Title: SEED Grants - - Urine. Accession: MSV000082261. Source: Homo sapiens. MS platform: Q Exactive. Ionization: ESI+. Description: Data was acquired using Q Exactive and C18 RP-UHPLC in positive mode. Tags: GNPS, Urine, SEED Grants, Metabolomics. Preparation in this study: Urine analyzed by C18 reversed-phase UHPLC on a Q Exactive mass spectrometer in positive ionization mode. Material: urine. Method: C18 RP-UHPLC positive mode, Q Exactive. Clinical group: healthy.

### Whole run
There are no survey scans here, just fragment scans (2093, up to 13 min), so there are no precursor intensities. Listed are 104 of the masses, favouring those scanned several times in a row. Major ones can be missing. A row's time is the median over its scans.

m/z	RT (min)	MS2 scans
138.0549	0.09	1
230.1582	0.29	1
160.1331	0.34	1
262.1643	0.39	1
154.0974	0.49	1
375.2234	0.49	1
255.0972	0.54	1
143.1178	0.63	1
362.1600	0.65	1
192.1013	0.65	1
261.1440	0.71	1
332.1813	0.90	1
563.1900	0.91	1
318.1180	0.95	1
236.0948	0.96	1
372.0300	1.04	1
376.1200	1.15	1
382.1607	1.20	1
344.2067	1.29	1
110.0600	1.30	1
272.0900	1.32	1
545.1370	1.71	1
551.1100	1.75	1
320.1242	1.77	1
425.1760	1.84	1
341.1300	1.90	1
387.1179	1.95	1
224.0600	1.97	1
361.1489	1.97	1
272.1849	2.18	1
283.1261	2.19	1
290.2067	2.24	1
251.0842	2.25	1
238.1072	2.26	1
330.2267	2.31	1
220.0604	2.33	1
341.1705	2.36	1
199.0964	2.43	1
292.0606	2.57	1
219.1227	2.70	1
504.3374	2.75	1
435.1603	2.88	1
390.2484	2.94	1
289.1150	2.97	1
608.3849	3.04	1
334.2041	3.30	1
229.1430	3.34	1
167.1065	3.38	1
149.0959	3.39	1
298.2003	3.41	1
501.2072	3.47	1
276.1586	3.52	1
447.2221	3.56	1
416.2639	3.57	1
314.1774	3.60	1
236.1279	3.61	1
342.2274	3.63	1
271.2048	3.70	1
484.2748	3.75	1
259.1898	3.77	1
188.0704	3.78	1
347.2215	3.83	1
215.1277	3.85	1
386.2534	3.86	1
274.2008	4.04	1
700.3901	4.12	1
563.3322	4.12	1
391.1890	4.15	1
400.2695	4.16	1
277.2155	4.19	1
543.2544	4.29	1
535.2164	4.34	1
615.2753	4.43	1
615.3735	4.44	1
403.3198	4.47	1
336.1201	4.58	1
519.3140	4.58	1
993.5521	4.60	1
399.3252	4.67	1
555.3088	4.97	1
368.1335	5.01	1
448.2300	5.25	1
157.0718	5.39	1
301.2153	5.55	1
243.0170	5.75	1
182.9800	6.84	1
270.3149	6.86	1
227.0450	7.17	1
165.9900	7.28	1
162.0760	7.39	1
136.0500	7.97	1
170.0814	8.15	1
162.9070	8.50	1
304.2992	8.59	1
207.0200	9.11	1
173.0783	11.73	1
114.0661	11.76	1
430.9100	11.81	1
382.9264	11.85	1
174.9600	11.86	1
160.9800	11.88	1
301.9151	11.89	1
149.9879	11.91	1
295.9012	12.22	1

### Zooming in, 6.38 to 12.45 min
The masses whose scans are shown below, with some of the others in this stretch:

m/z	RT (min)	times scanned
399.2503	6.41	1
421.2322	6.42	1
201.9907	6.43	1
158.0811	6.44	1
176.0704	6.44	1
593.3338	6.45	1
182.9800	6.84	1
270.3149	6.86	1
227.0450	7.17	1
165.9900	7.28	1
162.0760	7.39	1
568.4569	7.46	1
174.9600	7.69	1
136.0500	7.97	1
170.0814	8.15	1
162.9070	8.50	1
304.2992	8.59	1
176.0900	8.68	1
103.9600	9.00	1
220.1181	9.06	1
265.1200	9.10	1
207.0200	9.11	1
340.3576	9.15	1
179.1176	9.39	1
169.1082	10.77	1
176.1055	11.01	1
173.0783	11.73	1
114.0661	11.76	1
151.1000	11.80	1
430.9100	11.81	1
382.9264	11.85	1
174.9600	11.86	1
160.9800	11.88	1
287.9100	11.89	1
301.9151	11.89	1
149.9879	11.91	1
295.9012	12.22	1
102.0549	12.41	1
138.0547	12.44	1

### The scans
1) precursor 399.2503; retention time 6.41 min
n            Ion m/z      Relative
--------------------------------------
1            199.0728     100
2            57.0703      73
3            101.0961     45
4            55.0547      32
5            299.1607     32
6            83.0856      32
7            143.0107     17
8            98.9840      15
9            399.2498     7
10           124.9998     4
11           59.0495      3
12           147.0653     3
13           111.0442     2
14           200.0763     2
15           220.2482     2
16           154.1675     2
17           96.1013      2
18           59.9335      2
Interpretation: [M+H]+ of C18H39O7P: Tri(butoxyethyl)phosphate, CCCCOCCOP(=O)(OCCOCCCC)OCCOCCCC. Class: Organic phosphoric acids and derivatives.
Fragment ions: 55.0547 C4H7+; 57.0703 C4H9+ (piece *CCCC); 83.0856 C6H11+; 98.9840 H4O4P+; 101.0961 C6H13O+ (piece *CCOCCCC); 143.0107 C2H8O5P+; 199.0728 C6H16O5P+; 299.1607 C12H28O6P+ (piece *OP(=O)(OCCOCCCC)OCCOCCCC); 399.2498 C18H40O7P+ precursor
Possible structures for C18H39O7P [M+H]+ (probability): Tri(butoxyethyl)phosphate, CCCCOCCOP(=O)(OCCOCCCC)OCCOCCCC, p=0.97; none of these, p=0.03

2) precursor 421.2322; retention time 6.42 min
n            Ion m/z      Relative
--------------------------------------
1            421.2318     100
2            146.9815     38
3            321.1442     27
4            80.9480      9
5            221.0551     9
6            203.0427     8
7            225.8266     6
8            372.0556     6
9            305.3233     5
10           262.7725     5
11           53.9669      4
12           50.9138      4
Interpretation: Appears at about the same time as scan 1, and the two masses fit one molecule, C18H39O7P, as [M+H]+ there and [M+Na]+ here. Tentatively Tri(butoxyethyl)phosphate, CCCCOCCOP(=O)(OCCOCCCC)OCCOCCCC (C18H39O7P, [M+Na]+). Class: Organic phosphoric acids and derivatives. A better scan would help confirm this.
Fragment ions: 146.9815 C2H5NaO4P+; 221.0551 C6H15NaO5P+; 321.1442 C12H27NaO6P+ (loss of C6H12O); 421.2318 C18H39NaO7P+ precursor
Possible structures for C18H39O7P [M+Na]+ (probability): Tri(butoxyethyl)phosphate, CCCCOCCOP(=O)(OCCOCCCC)OCCOCCCC, p=0.67; none of these, p=0.33

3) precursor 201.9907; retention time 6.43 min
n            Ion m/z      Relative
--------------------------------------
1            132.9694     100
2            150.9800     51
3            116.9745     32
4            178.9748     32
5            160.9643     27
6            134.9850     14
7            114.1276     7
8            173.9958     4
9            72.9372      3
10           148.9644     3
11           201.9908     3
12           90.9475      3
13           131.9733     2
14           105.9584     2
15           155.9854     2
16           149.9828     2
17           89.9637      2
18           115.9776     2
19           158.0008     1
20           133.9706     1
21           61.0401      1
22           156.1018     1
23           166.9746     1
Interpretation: Likely inorganic or metal-containing ion.

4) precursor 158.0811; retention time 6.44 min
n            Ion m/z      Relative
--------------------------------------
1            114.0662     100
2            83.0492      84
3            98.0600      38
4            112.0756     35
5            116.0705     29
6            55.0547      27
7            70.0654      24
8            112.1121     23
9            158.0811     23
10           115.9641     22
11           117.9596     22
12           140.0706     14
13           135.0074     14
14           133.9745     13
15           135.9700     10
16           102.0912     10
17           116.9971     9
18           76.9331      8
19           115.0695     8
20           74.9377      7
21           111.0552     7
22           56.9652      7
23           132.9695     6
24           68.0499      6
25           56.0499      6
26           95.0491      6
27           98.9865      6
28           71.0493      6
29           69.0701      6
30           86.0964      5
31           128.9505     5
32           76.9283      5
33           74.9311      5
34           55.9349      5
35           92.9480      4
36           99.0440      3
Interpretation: Ion C7H12NO3+, likely [M+H]+ of C7H11NO3; structure open.
Fragment ions: 55.0547 C4H7+ (loss of C3H5NO3); 56.0499 C3H6N+ (loss of C4H6O3); 68.0499 C4H6N+ (loss of C3H6O3); 69.0701 C5H9+ (loss of C2H3NO3); 70.0654 C4H8N+ (loss of C3H4O3); 71.0493 C4H7O+ (loss of C3H5NO2); 83.0492 C5H7O+ (loss of C2H5NO2); 86.0964 C5H12N+ (loss of C2O3); 95.0491 C6H7O+ (loss of CH5NO2); 98.0600 C5H8NO+ (loss of C2H4O2); 102.0912 C5H12NO+ (loss of C2O2); 112.0756 C6H10NO+ (loss of CH2O2); 140.0706 C7H10NO2+ (loss of H2O); 158.0811 C7H12NO3+ precursor

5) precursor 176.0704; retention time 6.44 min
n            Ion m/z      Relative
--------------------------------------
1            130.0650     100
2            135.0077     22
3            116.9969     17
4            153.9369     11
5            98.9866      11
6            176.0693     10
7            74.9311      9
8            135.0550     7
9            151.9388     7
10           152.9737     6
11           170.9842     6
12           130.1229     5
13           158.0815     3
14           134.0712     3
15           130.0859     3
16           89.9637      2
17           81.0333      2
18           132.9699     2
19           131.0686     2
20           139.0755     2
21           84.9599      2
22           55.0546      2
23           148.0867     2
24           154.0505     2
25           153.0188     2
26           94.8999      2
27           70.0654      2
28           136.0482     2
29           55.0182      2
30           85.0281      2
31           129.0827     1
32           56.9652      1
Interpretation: Likely Indole-3-acetic acid, O=C(O)Cc1c[nH]c2ccccc12 (C10H9NO2, [M+H]+). Class: Indoles and derivatives.
Fragment ions: 130.0650 C9H8N+ indolylmethyl (quinolinium); 176.0693 C10H10NO2+ precursor
Possible structures for C10H9NO2 [M+H]+ (probability): Indole-3-acetic acid, O=C(O)Cc1c[nH]c2ccccc12, p=0.77; none of these, p=0.23

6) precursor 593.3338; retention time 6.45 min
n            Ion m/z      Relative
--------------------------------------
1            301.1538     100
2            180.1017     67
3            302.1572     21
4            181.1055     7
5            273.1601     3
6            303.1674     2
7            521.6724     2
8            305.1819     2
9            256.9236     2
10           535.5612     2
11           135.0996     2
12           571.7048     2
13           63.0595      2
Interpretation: Ion formula C33H45N4O6+; adduct and structure open. Class: Tetrapyrroles and derivatives.
Fragment ions: 180.1017 C10H14NO2+; 301.1538 C17H21N2O3+

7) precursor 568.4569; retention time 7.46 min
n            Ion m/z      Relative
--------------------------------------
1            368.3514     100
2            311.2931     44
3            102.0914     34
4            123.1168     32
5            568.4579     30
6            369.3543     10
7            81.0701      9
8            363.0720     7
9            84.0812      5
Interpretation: Ion C33H62NO6+, likely [M+H]+ of C33H61NO6; structure open. Class: Fatty Acyls.
Fragment ions: 81.0701 C6H9+; 84.0812 C5H10N+; 102.0914 C5H12NO+; 123.1168 C9H15+; 311.2931 C20H39O2+; 368.3514 C23H46NO2+; 568.4579 C33H62NO6+ precursor
Possible structures for C33H61NO6 [M+H]+ (probability): CCCCCCCCCCCCCCCCCC(=O)OCCN1C(C)(C)CC(OC(=O)CCC(=O)O)CC1(C)C (in silico), p=0.22; none of these, p=0.78

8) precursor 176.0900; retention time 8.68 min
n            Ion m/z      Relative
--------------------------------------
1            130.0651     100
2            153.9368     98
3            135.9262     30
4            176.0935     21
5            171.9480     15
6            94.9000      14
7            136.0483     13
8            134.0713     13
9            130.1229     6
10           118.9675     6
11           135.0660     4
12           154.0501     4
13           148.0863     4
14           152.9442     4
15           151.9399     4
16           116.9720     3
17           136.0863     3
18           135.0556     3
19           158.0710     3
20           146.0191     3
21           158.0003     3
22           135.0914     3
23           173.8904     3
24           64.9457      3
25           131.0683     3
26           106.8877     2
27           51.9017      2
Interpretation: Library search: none. No formula scored well.

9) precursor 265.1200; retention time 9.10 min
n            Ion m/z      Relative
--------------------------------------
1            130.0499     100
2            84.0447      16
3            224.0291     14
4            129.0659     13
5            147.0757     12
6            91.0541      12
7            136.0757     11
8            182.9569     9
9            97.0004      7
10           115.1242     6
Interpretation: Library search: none. Ranked ion formulas (unconfirmed): C10H21N2O4S+ 0.16. By mass alone: 147.0757 C5H11N2O3+, 136.0757 C8H10NO+, 130.0499 C5H8NO3+, 129.0659 C5H9N2O2+, 91.0541 C7H7+, 84.0447 C4H6NO+.

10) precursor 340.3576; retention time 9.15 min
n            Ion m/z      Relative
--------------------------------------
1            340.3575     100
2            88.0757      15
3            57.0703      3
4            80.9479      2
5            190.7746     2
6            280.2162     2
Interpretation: Ion formula C22H46NO+; adduct and structure open.
Fragment ions: 57.0703 C4H9+; 88.0757 C4H10NO+; 340.3575 C22H46NO+ precursor
Possible structures for C22H45NO [M+H]+ (probability): Docosanamide, CCCCCCCCCCCCCCCCCCCCCC(N)=O, p=0.28; 4-octadecylmorpholine, CCCCCCCCCCCCCCCCCCN1CCOCC1, p=0.10; 2-methyl-N-octadecylpropanamide, CCCCCCCCCCCCCCCCCCNC(=O)C(C)C, p=0.05; 4-(16-methylheptadecyl)morpholine, CC(C)CCCCCCCCCCCCCCCN1CCOCC1, p=0.05; none of these, p=0.52

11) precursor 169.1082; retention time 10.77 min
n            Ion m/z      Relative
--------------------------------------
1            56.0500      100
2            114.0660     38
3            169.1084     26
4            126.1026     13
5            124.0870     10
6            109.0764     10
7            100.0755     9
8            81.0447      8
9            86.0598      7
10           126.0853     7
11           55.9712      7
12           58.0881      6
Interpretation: Ion formula C7H13N4O+; adduct and structure open.
Fragment ions: 56.0500 C3H6N+ (loss of C4H7N3O); 81.0447 C4H5N2+ (loss of C3H8N2O); 86.0598 C4H8NO+ (loss of C3H5N3); 100.0755 C5H10NO+ (loss of C2H3N3); 109.0764 C6H9N2+ (loss of CH4N2O); 114.0660 C4H8N3O+ (loss of C3H5N); 124.0870 C6H10N3+ (loss of CH3NO); 126.1026 C6H12N3+ (loss of HNCO); 169.1084 C7H13N4O+ precursor

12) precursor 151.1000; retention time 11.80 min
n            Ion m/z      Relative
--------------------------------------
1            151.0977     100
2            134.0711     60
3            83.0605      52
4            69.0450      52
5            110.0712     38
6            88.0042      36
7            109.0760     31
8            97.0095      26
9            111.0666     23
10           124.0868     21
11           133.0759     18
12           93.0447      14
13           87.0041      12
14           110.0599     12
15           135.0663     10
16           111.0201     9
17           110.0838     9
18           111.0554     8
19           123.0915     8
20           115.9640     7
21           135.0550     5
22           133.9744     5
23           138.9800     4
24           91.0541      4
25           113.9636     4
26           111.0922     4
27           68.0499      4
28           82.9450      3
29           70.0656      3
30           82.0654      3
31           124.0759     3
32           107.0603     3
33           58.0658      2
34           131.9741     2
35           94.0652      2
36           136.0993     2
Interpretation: Ion formula C7H11N4+; adduct and structure open.
Fragment ions: 68.0499 C4H6N+ (loss of C3H5N3); 69.0450 C3H5N2+ (loss of C4H6N2); 70.0656 C4H8N+ (loss of C3H3N3); 82.0654 C5H8N+ (loss of C2H3N3); 83.0605 C4H7N2+ (loss of C3H4N2); 93.0447 C5H5N2+ (loss of C2H6N2); 107.0603 C6H7N2+ (loss of CH4N2); 109.0760 C6H9N2+ (loss of CH2N2); 110.0712 C5H8N3+ (loss of C2H3N); 111.0666 C4H7N4+ (loss of C3H4); 111.0922 C6H11N2+ (loss of CN2); 124.0868 C6H10N3+ (loss of HCN); 134.0711 C7H8N3+ (loss of NH3); 135.0663 C6H7N4+ (loss of CH4); 151.0977 C7H11N4+ precursor

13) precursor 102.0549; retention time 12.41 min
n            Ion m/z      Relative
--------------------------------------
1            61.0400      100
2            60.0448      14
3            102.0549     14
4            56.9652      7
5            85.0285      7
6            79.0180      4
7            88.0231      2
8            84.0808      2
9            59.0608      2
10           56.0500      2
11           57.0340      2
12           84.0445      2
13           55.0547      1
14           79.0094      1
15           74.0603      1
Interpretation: Ion C4H8NO2+, likely [M+H]+ of C4H7NO2; structure open. Some main peaks are unassigned, so the spectrum may be mixed.

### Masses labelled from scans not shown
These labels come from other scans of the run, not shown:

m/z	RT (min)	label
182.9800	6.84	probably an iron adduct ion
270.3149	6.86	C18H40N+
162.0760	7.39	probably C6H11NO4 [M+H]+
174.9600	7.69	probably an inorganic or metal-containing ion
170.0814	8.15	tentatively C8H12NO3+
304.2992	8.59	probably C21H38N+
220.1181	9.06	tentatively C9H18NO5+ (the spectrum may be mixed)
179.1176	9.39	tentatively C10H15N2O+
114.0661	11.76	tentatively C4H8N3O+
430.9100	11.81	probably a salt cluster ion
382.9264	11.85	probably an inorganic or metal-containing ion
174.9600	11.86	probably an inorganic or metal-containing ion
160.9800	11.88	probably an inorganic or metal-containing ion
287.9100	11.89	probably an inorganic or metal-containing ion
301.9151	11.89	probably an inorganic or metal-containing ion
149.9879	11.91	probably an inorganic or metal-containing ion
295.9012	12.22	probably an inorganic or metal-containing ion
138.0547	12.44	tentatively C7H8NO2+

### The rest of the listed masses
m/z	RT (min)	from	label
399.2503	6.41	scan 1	Tri(butoxyethyl)phosphate, C18H39O7P [M+H]+, usually a lab contaminant
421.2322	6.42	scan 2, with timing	probably [M+Na]+ of the molecule that gives 399.2503 (Tri(butoxyethyl)phosphate), usually a lab contaminant
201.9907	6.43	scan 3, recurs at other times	probably an inorganic or metal-containing ion (perhaps background, or a peak's tail)
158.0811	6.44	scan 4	probably C7H11NO3 [M+H]+
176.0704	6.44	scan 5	likely Indole-3-acetic acid, C10H9NO2 [M+H]+
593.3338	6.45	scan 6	C33H45N4O6+
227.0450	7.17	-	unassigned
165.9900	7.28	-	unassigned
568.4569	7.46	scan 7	probably C33H61NO6 [M+H]+
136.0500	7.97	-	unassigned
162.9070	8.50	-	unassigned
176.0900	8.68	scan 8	unassigned
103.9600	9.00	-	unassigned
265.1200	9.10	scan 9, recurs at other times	unassigned (perhaps background, or a peak's tail)
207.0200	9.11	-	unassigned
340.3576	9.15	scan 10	C22H46NO+
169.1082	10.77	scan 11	C7H13N4O+
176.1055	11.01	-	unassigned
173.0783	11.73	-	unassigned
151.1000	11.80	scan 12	C7H11N4+
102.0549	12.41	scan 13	probably C4H7NO2 [M+H]+ (the spectrum may be mixed)

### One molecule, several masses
- At 6.41 min, 2 masses probably come from one molecule, Tri(butoxyethyl)phosphate (C18H39O7P), usually a lab contaminant: 399.2503 [M+H]+ and 421.2322 [M+Na]+.